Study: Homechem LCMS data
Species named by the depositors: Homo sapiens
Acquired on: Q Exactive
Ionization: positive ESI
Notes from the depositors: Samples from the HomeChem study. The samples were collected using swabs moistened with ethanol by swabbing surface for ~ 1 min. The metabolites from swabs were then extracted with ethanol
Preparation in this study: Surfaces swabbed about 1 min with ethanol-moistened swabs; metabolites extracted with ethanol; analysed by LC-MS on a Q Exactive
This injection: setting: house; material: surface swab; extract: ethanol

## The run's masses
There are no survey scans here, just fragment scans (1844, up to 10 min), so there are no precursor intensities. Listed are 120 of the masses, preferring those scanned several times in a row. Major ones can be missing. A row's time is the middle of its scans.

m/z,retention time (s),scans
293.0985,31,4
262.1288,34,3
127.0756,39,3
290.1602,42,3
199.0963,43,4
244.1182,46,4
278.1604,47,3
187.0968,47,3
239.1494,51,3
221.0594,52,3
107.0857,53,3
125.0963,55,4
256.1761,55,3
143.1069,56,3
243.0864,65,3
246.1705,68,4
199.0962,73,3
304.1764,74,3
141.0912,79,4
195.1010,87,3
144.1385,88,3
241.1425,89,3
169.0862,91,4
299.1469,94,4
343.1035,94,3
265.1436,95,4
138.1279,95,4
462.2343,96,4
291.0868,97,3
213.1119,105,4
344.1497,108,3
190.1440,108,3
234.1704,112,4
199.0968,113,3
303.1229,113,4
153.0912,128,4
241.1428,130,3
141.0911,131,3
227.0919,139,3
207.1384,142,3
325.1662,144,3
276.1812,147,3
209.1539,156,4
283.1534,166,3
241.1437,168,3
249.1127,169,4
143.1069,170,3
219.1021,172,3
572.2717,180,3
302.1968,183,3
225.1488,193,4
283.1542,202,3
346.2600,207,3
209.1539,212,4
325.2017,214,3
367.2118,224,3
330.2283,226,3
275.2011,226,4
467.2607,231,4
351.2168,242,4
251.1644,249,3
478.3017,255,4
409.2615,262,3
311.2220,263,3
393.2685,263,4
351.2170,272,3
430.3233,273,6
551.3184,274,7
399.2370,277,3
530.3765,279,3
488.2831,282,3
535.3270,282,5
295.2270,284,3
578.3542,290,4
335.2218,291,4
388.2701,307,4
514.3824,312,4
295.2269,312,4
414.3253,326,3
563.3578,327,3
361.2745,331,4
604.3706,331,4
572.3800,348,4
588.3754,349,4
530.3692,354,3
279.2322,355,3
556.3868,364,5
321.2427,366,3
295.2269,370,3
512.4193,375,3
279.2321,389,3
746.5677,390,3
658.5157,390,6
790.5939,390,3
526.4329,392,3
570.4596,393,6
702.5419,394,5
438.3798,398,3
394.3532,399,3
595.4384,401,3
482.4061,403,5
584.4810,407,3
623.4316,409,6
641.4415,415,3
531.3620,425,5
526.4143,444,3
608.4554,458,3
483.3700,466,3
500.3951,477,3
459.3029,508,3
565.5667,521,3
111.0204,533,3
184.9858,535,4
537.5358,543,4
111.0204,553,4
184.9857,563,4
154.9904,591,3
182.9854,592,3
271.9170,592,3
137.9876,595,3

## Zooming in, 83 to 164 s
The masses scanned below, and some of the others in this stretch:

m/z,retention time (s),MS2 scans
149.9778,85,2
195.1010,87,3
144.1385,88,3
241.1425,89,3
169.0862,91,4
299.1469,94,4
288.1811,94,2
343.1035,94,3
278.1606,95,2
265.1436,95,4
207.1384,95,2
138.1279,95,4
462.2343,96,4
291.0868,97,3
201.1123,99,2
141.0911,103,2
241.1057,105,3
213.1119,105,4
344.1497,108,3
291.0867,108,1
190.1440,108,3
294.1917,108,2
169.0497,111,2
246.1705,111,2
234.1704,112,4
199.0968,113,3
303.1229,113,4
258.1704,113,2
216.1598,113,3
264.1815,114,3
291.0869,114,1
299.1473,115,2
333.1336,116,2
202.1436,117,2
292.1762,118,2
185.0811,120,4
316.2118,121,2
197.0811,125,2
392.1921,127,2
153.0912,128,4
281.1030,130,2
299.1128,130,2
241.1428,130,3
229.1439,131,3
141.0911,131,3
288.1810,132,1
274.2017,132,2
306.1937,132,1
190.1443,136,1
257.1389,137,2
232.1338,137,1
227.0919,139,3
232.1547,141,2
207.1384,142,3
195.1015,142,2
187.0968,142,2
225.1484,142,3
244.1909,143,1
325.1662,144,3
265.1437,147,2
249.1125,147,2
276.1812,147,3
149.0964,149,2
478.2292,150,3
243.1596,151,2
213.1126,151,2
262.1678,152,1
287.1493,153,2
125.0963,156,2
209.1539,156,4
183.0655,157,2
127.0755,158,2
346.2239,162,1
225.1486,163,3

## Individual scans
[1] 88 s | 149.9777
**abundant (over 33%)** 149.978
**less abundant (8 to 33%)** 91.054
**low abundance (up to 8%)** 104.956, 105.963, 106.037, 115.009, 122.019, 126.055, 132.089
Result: Composition C4H5ClNOS+; not identified further.

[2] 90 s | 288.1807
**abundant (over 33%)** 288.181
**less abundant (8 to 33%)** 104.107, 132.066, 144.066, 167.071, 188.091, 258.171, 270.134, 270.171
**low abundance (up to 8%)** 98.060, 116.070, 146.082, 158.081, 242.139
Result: Composition C14H26NO5+; not identified further. Class: Carboxylic acids and derivatives.
Fragment ions: 288.181 = precursor; 270.171 = C14H24NO4+ (loss of H2O); 258.171 = C13H24NO4+ (loss of CH2O); 242.139 = C12H20NO4+ (loss of C2H6O); 188.091 = C8H14NO4+ (loss of C6H12O); 158.081 = C7H12NO3+ (loss of C7H14O2); 146.082 = C6H12NO3+ (loss of C8H14O2); 144.066 = C6H10NO3+ (loss of C8H16O2); 132.066 = C5H10NO3+ (loss of C9H16O2); 116.070 = C5H10NO2+ (loss of C9H16O3); 104.107 = C5H14NO+ (loss of C9H12O4); 98.060 = C5H8NO+ (loss of C9H18O4)

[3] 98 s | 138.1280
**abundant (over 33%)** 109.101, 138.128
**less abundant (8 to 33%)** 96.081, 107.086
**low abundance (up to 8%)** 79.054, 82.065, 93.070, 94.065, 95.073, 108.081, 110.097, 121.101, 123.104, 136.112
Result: Composition C9H16N+; not identified further.
Fragment ions: 138.128 = precursor; 110.097 = C7H12N+ (loss of C2H4); 109.101 = C8H13+ (loss of CH3N); 108.081 = C7H10N+ (loss of C2H6); 107.086 = C8H11+ (loss of CH5N); 96.081 = C6H10N+ (loss of C3H6); 94.065 = C6H8N+ (loss of C3H8); 93.070 = C7H9+ (loss of C2H7N); 82.065 = C5H8N+ (loss of C4H8); 79.054 = C6H7+ (loss of C3H9N)

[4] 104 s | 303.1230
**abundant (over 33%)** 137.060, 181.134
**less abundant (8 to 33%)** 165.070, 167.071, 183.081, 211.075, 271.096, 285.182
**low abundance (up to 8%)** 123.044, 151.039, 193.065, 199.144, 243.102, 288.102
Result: Composition C17H19O5+; not identified further.
Structure candidates for C17H18O5 [M+H]+, most likely first: COc1cc(C2Oc3cc(OC)c(O)cc3C2C)ccc1O (9%); Griffithane D, COC1=CC(=O)C(CCCc2ccc(O)c(OC)c2)=CC1=O (8%); COC1=CC(=O)C(C(C)Cc2ccc(OC)c(O)c2)=CC1=O (5%); not listed (78%)
Fragment ions: 271.096 = C16H15O4+ (loss of CH4O); 243.102 = C15H15O3+ (loss of C2H4O2); 211.075 = C14H11O2+ (loss of C3H8O3); 193.065 = C14H9O+; 183.081 = C13H11O+ (loss of C4H8O4); 167.071 = C9H11O3+ (loss of C8H8O2); 165.070 = C13H9+ (loss of C4H10O5); 151.039 = C8H7O3+ (loss of C9H12O2); 137.060 = C8H9O2+ (loss of C9H10O3); 123.044 = C7H7O2+ (loss of C10H12O3)

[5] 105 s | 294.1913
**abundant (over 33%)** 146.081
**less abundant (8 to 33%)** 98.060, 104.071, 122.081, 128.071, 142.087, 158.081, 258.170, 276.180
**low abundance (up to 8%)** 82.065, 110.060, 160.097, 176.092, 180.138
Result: Composition C13H28NO6+; not identified further.
Fragment ions: 276.180 = C13H26NO5+ (loss of H2O); 258.170 = C13H24NO4+ (loss of 2 H2O); 180.138 = C11H18NO+; 176.092 = C7H14NO4+ (loss of C6H14O2); 160.097 = C7H14NO3+ (loss of C6H14O3); 158.081 = C7H12NO3+; 146.081 = C6H12NO3+ (loss of C7H16O3); 142.087 = C7H12NO2+; 128.071 = C6H10NO2+; 122.081 = C4H12NO3+ (loss of C9H16O3); 110.060 = C6H8NO+; 104.071 = C4H10NO2+ (loss of C9H18O4); 98.060 = C5H8NO+; 82.065 = C5H8N+

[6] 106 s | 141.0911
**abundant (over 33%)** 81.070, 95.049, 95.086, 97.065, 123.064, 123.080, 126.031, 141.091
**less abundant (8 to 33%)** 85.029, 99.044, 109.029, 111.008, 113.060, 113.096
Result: Composition C8H13O2+; not identified further.
Fragment ions: 141.091 = precursor; 113.096 = C7H13O+ (loss of CO); 113.060 = C6H9O2+ (loss of C2H4); 99.044 = C5H7O2+ (loss of C3H6); 97.065 = C6H9O+ (loss of C2H4O); 95.086 = C7H11+ (loss of CH2O2); 95.049 = C6H7O+ (loss of C2H6O); 85.029 = C4H5O2+ (loss of C4H8); 81.070 = C6H9+ (loss of C2H4O2)

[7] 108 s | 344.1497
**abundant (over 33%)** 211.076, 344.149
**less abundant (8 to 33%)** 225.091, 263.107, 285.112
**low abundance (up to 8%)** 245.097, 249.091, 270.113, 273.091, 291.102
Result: Best ion formula, uncertain: C19H22NO5+.
Fragment ions: 344.149 = precursor; 291.102 = C19H15O3+ (loss of 2 H2O + NH3); 285.112 = C17H17O4+ (loss of C2H5NO); 273.091 = C19H13O2+; 270.113 = C16H16NO3+ (loss of C3H6O2); 263.107 = C18H15O2+; 249.091 = C17H13O2+; 245.097 = C18H13O+; 225.091 = C15H13O2+ (loss of C4H9NO3); 211.076 = C14H11O2+ (loss of C5H11NO3)

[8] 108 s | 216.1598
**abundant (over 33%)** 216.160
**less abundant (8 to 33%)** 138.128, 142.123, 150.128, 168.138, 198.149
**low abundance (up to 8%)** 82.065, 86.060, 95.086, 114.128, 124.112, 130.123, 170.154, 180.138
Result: Composition C11H22NO3+; not identified further.
Fragment ions: 216.160 = precursor; 198.149 = C11H20NO2+ (loss of H2O); 180.138 = C11H18NO+ (loss of 2 H2O); 170.154 = C10H20NO+ (loss of CH2O2); 168.138 = C10H18NO+ (loss of CH4O2); 150.128 = C10H16N+; 142.123 = C8H16NO+ (loss of C3H6O2); 138.128 = C9H16N+ (loss of C2H6O3); 130.123 = C7H16NO+ (loss of C4H6O2); 124.112 = C8H14N+ (loss of C3H8O3); 114.128 = C7H16N+ (loss of C4H6O3); 95.086 = C7H11+ (loss of C4H11NO3); 86.060 = C4H8NO+ (loss of C7H14O2); 82.065 = C5H8N+ (loss of C6H14O3)

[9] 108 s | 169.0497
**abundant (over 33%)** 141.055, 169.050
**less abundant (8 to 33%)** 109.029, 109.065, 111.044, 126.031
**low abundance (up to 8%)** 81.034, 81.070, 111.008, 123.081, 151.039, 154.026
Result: Composition C8H9O4+; not identified further.
Fragment ions: 169.050 = precursor; 151.039 = C8H7O3+ (loss of H2O); 141.055 = C7H9O3+ (loss of CO); 126.031 = C6H6O3+•; 111.044 = C6H7O2+ (loss of C2H2O2); 111.008 = C5H3O3+ (loss of C3H6O); 109.029 = C6H5O2+ (loss of C2H4O2); 81.070 = C6H9+ (loss of C2O4); 81.034 = C5H5O+ (loss of C3H4O3)

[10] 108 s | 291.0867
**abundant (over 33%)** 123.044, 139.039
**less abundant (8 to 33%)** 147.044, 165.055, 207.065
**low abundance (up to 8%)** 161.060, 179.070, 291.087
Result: epicatechin, C15H14O6, [M+H]+, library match (level 2). SMILES Oc1cc(O)c2c(c1)OC(c1ccc(O)c(O)c1)C(O)C2 Could also be 3`,4,4`,5,7-Pentahydroxyflavan (Oc1cc(O)c2c(c1)OC(c1ccc(O)c(O)c1)CC2O).
Fragment ions: 291.087 = precursor; 207.065 = C11H11O4+ (loss of C4H4O2); 179.070 = C10H11O3+ (loss of C5H4O3); 165.055 = C9H9O3+ (loss of C6H6O3); 161.060 = C10H9O2+ (loss of C5H6O4); 147.044 = C9H7O2+ (loss of C6H8O4); 139.039 = C7H7O3+ (loss of C8H8O3); 123.044 = C7H7O2+ (loss of C8H8O4)

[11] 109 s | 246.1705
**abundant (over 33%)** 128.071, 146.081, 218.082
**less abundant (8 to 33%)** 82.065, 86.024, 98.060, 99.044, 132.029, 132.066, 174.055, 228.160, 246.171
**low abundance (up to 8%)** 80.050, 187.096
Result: Composition C12H24NO4+; not identified further.
Fragment ions: 246.171 = precursor; 228.160 = C12H22NO3+ (loss of H2O); 146.081 = C6H12NO3+ (loss of C6H12O); 132.066 = C5H10NO3+ (loss of C7H14O); 132.029 = C4H6NO4+ (loss of C8H18); 128.071 = C6H10NO2+ (loss of C6H14O2); 99.044 = C5H7O2+ (loss of C7H17NO2); 98.060 = C5H8NO+ (loss of C7H16O3); 86.024 = C3H4NO2+ (loss of C9H20O2); 82.065 = C5H8N+ (loss of C7H16O4); 80.050 = C5H6N+

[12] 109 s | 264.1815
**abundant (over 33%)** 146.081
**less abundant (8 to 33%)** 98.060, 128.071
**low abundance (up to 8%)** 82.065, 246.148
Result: Composition C12H26NO5+; not identified further.
Fragment ions: 146.081 = C6H12NO3+ (loss of C6H14O2); 128.071 = C6H10NO2+; 98.060 = C5H8NO+; 82.065 = C5H8N+

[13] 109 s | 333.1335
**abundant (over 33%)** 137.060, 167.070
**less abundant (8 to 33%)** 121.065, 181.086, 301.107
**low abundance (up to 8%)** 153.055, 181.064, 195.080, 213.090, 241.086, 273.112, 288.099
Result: Composition C18H21O6+; not identified further.
Fragment ions: 301.107 = C17H17O5+ (loss of CH4O); 273.112 = C16H17O4+ (loss of C2H4O2); 241.086 = C15H13O3+ (loss of C3H8O3); 213.090 = C14H13O2+ (loss of C4H8O4); 195.080 = C14H11O+ (loss of C4H10O5); 181.086 = C10H13O3+ (loss of C8H8O3); 167.070 = C9H11O3+ (loss of C9H10O3); 153.055 = C8H9O3+ (loss of C10H12O3); 137.060 = C8H9O2+ (loss of C10H12O4); 121.065 = C8H9O+

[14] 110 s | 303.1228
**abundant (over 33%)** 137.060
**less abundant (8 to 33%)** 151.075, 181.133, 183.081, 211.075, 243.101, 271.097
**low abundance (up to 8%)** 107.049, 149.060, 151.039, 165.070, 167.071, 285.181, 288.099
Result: Composition C17H19O5+; not identified further.
Structure candidates for C17H18O5 [M+H]+, most likely first: COc1cc(C2Oc3cc(OC)c(O)cc3C2C)ccc1O (9%); Griffithane D, COC1=CC(=O)C(CCCc2ccc(O)c(OC)c2)=CC1=O (8%); COC1=CC(=O)C(C(C)Cc2ccc(OC)c(O)c2)=CC1=O (5%); not listed (78%)
Fragment ions: 271.097 = C16H15O4+ (loss of CH4O); 243.101 = C15H15O3+ (loss of C2H4O2); 211.075 = C14H11O2+ (loss of C3H8O3); 183.081 = C13H11O+ (loss of C4H8O4); 167.071 = C9H11O3+ (loss of C8H8O2); 165.070 = C13H9+ (loss of C4H10O5); 151.075 = C9H11O2+ (loss of C8H8O3); 151.039 = C8H7O3+ (loss of C9H12O2); 149.060 = C9H9O2+ (loss of C8H10O3); 137.060 = C8H9O2+ (loss of C9H10O3); 107.049 = C7H7O+ (loss of C10H12O4)

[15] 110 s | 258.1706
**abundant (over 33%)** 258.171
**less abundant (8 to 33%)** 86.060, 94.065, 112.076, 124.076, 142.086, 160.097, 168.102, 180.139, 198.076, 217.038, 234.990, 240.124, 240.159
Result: Best ion formula, uncertain: C13H24NO4+.
Fragment ions: 258.171 = precursor; 240.159 = C13H22NO3+ (loss of H2O); 180.139 = C11H18NO+ (loss of C2H6O3); 168.102 = C9H14NO2+ (loss of C4H10O2); 160.097 = C7H14NO3+ (loss of C6H10O); 142.086 = C7H12NO2+ (loss of C6H12O2); 124.076 = C7H10NO+ (loss of C6H14O3); 112.076 = C6H10NO+ (loss of C7H14O3); 94.065 = C6H8N+ (loss of C7H16O4); 86.060 = C4H8NO+ (loss of C9H16O3)

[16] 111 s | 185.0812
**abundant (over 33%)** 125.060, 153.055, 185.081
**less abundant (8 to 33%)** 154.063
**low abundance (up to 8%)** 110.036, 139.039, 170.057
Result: [M+H]+ of 3,4,5-Trimethoxyphenol (C9H12O4); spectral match. COc1cc(O)cc(OC)c1OC.
Fragment ions: 185.081 = precursor; 154.063 = C8H10O3+•; 153.055 = C8H9O3+ (loss of CH4O); 139.039 = C7H7O3+ (loss of C2H6O); 125.060 = C7H9O2+ (loss of C2H4O2)

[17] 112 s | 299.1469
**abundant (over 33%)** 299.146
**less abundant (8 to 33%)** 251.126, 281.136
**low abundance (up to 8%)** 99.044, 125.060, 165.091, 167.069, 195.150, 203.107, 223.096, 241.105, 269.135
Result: C13H24NaO6+; most likely C13H24O6 as [M+Na]+. No structure assigned.
Fragment ions: 299.146 = precursor; 281.136 = C13H22NaO5+ (loss of H2O); 269.135 = C12H22NaO5+ (loss of CH2O); 251.126 = C12H20NaO4+ (loss of CH4O2); 241.105 = C10H18NaO5+ (loss of C3H6O); 203.107 = C13H15O2+; 165.091 = C10H13O2+; 125.060 = C7H9O2+; 99.044 = C5H7O2+

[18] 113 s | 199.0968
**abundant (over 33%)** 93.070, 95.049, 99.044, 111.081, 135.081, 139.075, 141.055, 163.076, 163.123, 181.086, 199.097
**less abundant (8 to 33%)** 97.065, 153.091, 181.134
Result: C10H15O4+; most likely C10H14O4 as [M+H]+. No structure assigned.
Fragment ions: 199.097 = precursor; 181.086 = C10H13O3+ (loss of H2O); 163.076 = C10H11O2+ (loss of 2 H2O); 153.091 = C9H13O2+ (loss of CH2O2); 141.055 = C7H9O3+ (loss of C3H6O); 139.075 = C8H11O2+ (loss of C2H4O2); 111.081 = C7H11O+ (loss of C3H4O3); 99.044 = C5H7O2+ (loss of C5H8O2); 97.065 = C6H9O+ (loss of C4H6O3); 95.049 = C6H7O+ (loss of C4H8O3); 93.070 = C7H9+ (loss of C3H6O4)

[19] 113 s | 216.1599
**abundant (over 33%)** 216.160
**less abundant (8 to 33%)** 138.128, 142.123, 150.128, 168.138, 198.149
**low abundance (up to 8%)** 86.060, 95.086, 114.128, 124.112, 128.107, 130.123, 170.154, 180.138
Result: Composition C11H22NO3+; not identified further.
Fragment ions: 216.160 = precursor; 198.149 = C11H20NO2+ (loss of H2O); 180.138 = C11H18NO+ (loss of 2 H2O); 170.154 = C10H20NO+ (loss of CH2O2); 168.138 = C10H18NO+ (loss of CH4O2); 150.128 = C10H16N+; 142.123 = C8H16NO+ (loss of C3H6O2); 138.128 = C9H16N+ (loss of C2H6O3); 130.123 = C7H16NO+ (loss of C4H6O2); 128.107 = C7H14NO+ (loss of C4H8O2); 124.112 = C8H14N+ (loss of C3H8O3); 114.128 = C7H16N+ (loss of C4H6O3); 95.086 = C7H11+ (loss of C4H11NO3); 86.060 = C4H8NO+ (loss of C7H14O2)

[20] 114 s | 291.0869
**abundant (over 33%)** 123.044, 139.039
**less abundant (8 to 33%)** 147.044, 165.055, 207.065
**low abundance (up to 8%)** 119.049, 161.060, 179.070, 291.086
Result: epicatechin, C15H14O6, [M+H]+, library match (level 2). SMILES Oc1cc(O)c2c(c1)OC(c1ccc(O)c(O)c1)C(O)C2 Ambiguous: 3`,4,4`,5,7-Pentahydroxyflavan (Oc1cc(O)c2c(c1)OC(c1ccc(O)c(O)c1)CC2O) fits too.
Fragment ions: 291.086 = precursor; 207.065 = C11H11O4+ (loss of C4H4O2); 179.070 = C10H11O3+ (loss of C5H4O3); 165.055 = C9H9O3+ (loss of C6H6O3); 161.060 = C10H9O2+ (loss of C5H6O4); 147.044 = C9H7O2+ (loss of C6H8O4); 139.039 = C7H7O3+ (loss of C8H8O3); 123.044 = C7H7O2+ (loss of C8H8O4); 119.049 = C8H7O+ (loss of C7H8O5)

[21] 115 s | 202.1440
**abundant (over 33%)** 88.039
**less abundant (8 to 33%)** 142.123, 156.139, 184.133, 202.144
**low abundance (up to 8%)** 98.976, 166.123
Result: C10H20NO3+; most likely C10H19NO3 as [M+H]+. No structure assigned.
Structure candidates for C10H19NO3 [M+H]+, most likely first: CCC=CCCCNC(CO)C(=O)O (17%); not listed (83%)
Fragment ions: 202.144 = precursor; 184.133 = C10H18NO2+ (loss of H2O); 166.123 = C10H16NO+ (loss of 2 H2O); 156.139 = C9H18NO+ (loss of CH2O2); 142.123 = C8H16NO+ (loss of C2H4O2); 88.039 = C3H6NO2+ (loss of C7H14O)

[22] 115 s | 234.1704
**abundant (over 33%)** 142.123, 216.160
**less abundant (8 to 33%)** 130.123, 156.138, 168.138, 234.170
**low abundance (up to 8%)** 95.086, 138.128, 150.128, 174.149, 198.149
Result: C11H24NO4+; most likely C11H23NO4 as [M+H]+. No structure assigned.
Structure candidates for C11H23NO4 [M+H]+, most likely first: CCCCCC(O)C1NC(CO)C(O)C1O (19%); Sinbaglustat, CCCCCN1CC(O)C(O)C(O)C1CO (7%); not listed (74%)
Fragment ions: 234.170 = precursor; 216.160 = C11H22NO3+ (loss of H2O); 198.149 = C11H20NO2+ (loss of 2 H2O); 174.149 = C9H20NO2+ (loss of C2H4O2); 168.138 = C10H18NO+; 156.138 = C9H18NO+ (loss of C2H6O3); 150.128 = C10H16N+; 142.123 = C8H16NO+ (loss of C3H8O3); 138.128 = C9H16N+; 130.123 = C7H16NO+ (loss of C4H8O3); 95.086 = C7H11+

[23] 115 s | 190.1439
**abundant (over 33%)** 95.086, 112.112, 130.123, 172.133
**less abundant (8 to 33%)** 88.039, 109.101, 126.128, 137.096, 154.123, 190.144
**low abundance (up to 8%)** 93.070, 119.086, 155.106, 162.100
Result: C9H20NO3+; most likely C9H19NO3 as [M+H]+. No structure assigned.
Structure candidates for C9H19NO3 [M+H]+, most likely first: CCCCCC(O)C(N)CC(=O)O (in silico) (19%); CCCCC(O)CC(N)CC(=O)O (in silico) (3%); not listed (78%)
Fragment ions: 190.144 = precursor; 172.133 = C9H18NO2+ (loss of H2O); 155.106 = C9H15O2+ (loss of H2O + NH3); 154.123 = C9H16NO+ (loss of 2 H2O); 137.096 = C9H13O+ (loss of 2 H2O + NH3); 130.123 = C7H16NO+ (loss of C2H4O2); 126.128 = C8H16N+ (loss of CH2O2 + H2O); 119.086 = C9H11+; 112.112 = C7H14N+ (loss of C2H6O3); 109.101 = C8H13+; 95.086 = C7H11+; 93.070 = C7H9+; 88.039 = C3H6NO2+ (loss of C6H14O)

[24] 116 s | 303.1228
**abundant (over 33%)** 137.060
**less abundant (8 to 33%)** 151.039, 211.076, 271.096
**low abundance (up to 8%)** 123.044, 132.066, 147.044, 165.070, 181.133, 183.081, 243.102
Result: Composition C17H19O5+; not identified further.
Fragment ions: 271.096 = C16H15O4+ (loss of CH4O); 243.102 = C15H15O3+ (loss of C2H4O2); 211.076 = C14H11O2+ (loss of C3H8O3); 183.081 = C13H11O+ (loss of C4H8O4); 165.070 = C13H9+ (loss of C4H10O5); 151.039 = C8H7O3+ (loss of C9H12O2); 147.044 = C9H7O2+ (loss of C8H12O3); 137.060 = C8H9O2+ (loss of C9H10O3); 123.044 = C7H7O2+ (loss of C10H12O3)

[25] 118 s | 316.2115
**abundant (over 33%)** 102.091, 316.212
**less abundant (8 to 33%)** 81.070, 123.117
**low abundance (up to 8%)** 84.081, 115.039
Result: C16H30NO5+; most likely C16H29NO5 as [M+H]+. No structure assigned. Class: Fatty Acyls.
Structure candidates for C16H29NO5 [M+H]+, most likely first: COC(=O)CCC(=O)OCCN1C(C)(C)CC(O)CC1(C)C (11%); CC1(C)CC(OC(=O)CCCC(=O)O)CC(C)(C)N1CCO (in silico) (3%); COC(=O)CCC(=O)OC1CC(C)(C)N(CCO)C(C)(C)C1 (in silico) (3%); not listed (83%)
Fragment ions: 316.212 = precursor; 123.117 = C9H15+ (loss of C7H15NO5); 115.039 = C5H7O3+; 102.091 = C5H12NO+; 84.081 = C5H10N+; 81.070 = C6H9+

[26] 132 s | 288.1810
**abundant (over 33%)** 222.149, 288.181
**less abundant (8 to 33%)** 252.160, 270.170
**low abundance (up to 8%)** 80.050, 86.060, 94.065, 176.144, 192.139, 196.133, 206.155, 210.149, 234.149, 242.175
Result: Composition C14H26NO5+; not identified further.
Fragment ions: 288.181 = precursor; 270.170 = C14H24NO4+ (loss of H2O); 252.160 = C14H22NO3+ (loss of 2 H2O); 242.175 = C13H24NO3+ (loss of CH2O2); 234.149 = C14H20NO2+ (loss of 3 H2O); 222.149 = C13H20NO2+; 210.149 = C12H20NO2+ (loss of C2H6O3); 206.155 = C13H20NO+; 196.133 = C11H18NO2+ (loss of C3H8O3); 192.139 = C12H18NO+; 176.144 = C12H18N+; 94.065 = C6H8N+ (loss of C8H18O5); 86.060 = C4H8NO+; 80.050 = C5H6N+

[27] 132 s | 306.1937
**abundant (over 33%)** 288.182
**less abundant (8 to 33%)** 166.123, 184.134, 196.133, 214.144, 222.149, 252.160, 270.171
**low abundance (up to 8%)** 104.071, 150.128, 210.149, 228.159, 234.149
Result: C14H28NO6+; most likely C14H27NO6 as [M+H]+. No structure assigned.
Fragment ions: 288.182 = C14H26NO5+ (loss of H2O); 270.171 = C14H24NO4+ (loss of 2 H2O); 252.160 = C14H22NO3+ (loss of 3 H2O); 234.149 = C14H20NO2+; 228.159 = C12H22NO3+ (loss of C2H6O3); 222.149 = C13H20NO2+; 214.144 = C11H20NO3+ (loss of C3H8O3); 210.149 = C12H20NO2+; 196.133 = C11H18NO2+; 184.134 = C10H18NO2+ (loss of C4H10O4); 166.123 = C10H16NO+; 150.128 = C10H16N+; 104.071 = C4H10NO2+

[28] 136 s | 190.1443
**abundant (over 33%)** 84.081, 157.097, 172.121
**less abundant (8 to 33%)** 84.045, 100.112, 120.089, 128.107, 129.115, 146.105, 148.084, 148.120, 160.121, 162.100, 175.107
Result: Best ion formula, uncertain: C9H20NO3+. Another ion of the same compound would help confirm this.

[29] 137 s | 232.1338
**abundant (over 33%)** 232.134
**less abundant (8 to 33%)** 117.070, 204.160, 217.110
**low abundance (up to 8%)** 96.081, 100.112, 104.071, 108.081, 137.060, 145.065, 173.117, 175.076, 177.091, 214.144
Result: Best ion formula, uncertain: C14H18NO2+.
Fragment ions: 232.134 = precursor; 217.110 = C13H15NO2+•; 177.091 = C11H13O2+ (loss of C3H5N); 175.076 = C11H11O2+ (loss of C3H7N); 145.065 = C10H9O+ (loss of C4H9NO); 137.060 = C8H9O2+ (loss of C6H9N); 117.070 = C9H9+ (loss of C5H9NO2); 108.081 = C7H10N+ (loss of C7H8O2); 104.071 = C4H10NO2+ (loss of C10H8); 100.112 = C6H14N+ (loss of C8H4O2); 96.081 = C6H10N+ (loss of C8H8O2)

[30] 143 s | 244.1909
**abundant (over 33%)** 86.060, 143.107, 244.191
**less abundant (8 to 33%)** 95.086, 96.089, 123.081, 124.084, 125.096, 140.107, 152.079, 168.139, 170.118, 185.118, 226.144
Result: Best ion formula, uncertain: C13H26NO3+.
Fragment ions: 244.191 = precursor; 185.118 = C10H17O3+ (loss of C3H9N); 170.118 = C9H16NO2+ (loss of C4H10O); 168.139 = C10H18NO+ (loss of C3H8O2); 143.107 = C8H15O2+ (loss of C5H11NO); 140.107 = C8H14NO+ (loss of C5H12O2); 95.086 = C7H11+ (loss of C6H15NO3); 86.060 = C4H8NO+ (loss of C9H18O2)

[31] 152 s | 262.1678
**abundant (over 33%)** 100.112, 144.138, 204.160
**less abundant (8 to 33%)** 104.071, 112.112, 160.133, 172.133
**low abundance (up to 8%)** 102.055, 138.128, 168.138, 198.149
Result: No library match. No formula scored well. Small ions: 144.138 C8H18NO+, 112.112 C7H14N+, 100.112 C6H14N+.

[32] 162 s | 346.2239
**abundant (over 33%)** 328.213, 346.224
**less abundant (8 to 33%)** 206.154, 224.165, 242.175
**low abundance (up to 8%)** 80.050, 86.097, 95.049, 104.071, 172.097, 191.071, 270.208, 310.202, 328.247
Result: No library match. Tentative formulas, best first: C17H32NO6+ 0.79. The first would be C17H31NO6 as [M+H]+. Under C17H32NO6+: fragments: 328.213 C17H30NO5+, 310.202 C17H28NO4+, 270.208 C15H28NO3+, 242.175 C13H24NO3+, 224.165 C13H22NO2+, 172.097 C8H14NO3+, 104.071 C4H10NO2+, 95.049 C6H7O+, 86.097 C5H12N+, 80.050 C5H6N+. Neutral losses: H2O to 328.213.

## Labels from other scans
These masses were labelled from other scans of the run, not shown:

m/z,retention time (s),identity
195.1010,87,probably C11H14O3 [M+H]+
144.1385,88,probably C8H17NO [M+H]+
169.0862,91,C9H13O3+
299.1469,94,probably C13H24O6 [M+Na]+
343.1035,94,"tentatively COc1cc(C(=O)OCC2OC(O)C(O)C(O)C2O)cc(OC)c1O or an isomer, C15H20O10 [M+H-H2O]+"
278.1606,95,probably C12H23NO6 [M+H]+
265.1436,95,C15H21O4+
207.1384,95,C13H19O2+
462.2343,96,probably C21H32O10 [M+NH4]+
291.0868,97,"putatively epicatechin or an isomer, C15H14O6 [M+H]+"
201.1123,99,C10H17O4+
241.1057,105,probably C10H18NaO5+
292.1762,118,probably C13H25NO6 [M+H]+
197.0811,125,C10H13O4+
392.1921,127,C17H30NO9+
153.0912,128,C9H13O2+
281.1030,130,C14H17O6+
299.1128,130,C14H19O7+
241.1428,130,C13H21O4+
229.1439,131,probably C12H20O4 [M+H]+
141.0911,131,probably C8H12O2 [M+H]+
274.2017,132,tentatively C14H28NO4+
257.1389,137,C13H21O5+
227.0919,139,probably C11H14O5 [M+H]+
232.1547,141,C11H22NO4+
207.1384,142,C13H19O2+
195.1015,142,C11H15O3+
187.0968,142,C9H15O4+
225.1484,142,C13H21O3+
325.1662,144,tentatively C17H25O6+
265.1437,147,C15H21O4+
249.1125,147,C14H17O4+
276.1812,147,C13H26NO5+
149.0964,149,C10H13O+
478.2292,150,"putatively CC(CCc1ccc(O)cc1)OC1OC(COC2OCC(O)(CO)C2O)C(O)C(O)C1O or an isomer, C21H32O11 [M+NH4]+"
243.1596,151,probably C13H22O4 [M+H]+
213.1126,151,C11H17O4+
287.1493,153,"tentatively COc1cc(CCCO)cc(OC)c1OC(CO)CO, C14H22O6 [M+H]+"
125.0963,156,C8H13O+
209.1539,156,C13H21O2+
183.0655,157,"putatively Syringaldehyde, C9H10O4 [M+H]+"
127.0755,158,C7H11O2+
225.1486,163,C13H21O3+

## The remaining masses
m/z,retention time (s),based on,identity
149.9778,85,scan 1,probably C4H5ClNOS+
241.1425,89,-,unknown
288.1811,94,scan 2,C14H26NO5+
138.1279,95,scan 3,C9H16N+
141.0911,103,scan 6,C8H13O2+
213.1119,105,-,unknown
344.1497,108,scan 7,tentatively C19H22NO5+
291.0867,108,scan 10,"putatively epicatechin or an isomer, C15H14O6 [M+H]+"
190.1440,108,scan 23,probably C9H19NO3 [M+H]+
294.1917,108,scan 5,C13H28NO6+
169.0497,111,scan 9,C8H9O4+
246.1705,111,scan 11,C12H24NO4+
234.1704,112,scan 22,probably C11H23NO4 [M+H]+
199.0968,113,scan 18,probably C10H14O4 [M+H]+
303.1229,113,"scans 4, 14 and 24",C17H19O5+
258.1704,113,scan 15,tentatively C13H24NO4+
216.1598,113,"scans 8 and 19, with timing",probably [M+H-H2O]+ of the molecule that gives 234.1704 (C11H23NO4)
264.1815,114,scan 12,C12H26NO5+
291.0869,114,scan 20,"putatively epicatechin or an isomer, C15H14O6 [M+H]+"
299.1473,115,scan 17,probably C13H24O6 [M+Na]+
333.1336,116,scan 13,C18H21O6+
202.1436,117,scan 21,probably C10H19NO3 [M+H]+
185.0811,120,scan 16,"putatively 3,4,5-Trimethoxyphenol, C9H12O4 [M+H]+"
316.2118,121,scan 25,probably C16H29NO5 [M+H]+
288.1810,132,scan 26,C14H26NO5+
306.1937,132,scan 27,probably C14H27NO6 [M+H]+
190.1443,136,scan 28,tentatively C9H20NO3+
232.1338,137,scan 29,tentatively C14H18NO2+
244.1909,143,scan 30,tentatively C13H26NO3+
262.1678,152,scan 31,unknown
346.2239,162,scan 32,unknown

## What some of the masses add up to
- At 112 s, 2 masses probably come from one molecule, C11H23NO4: 234.1704 [M+H]+ and 216.1598 [M+H-H2O]+.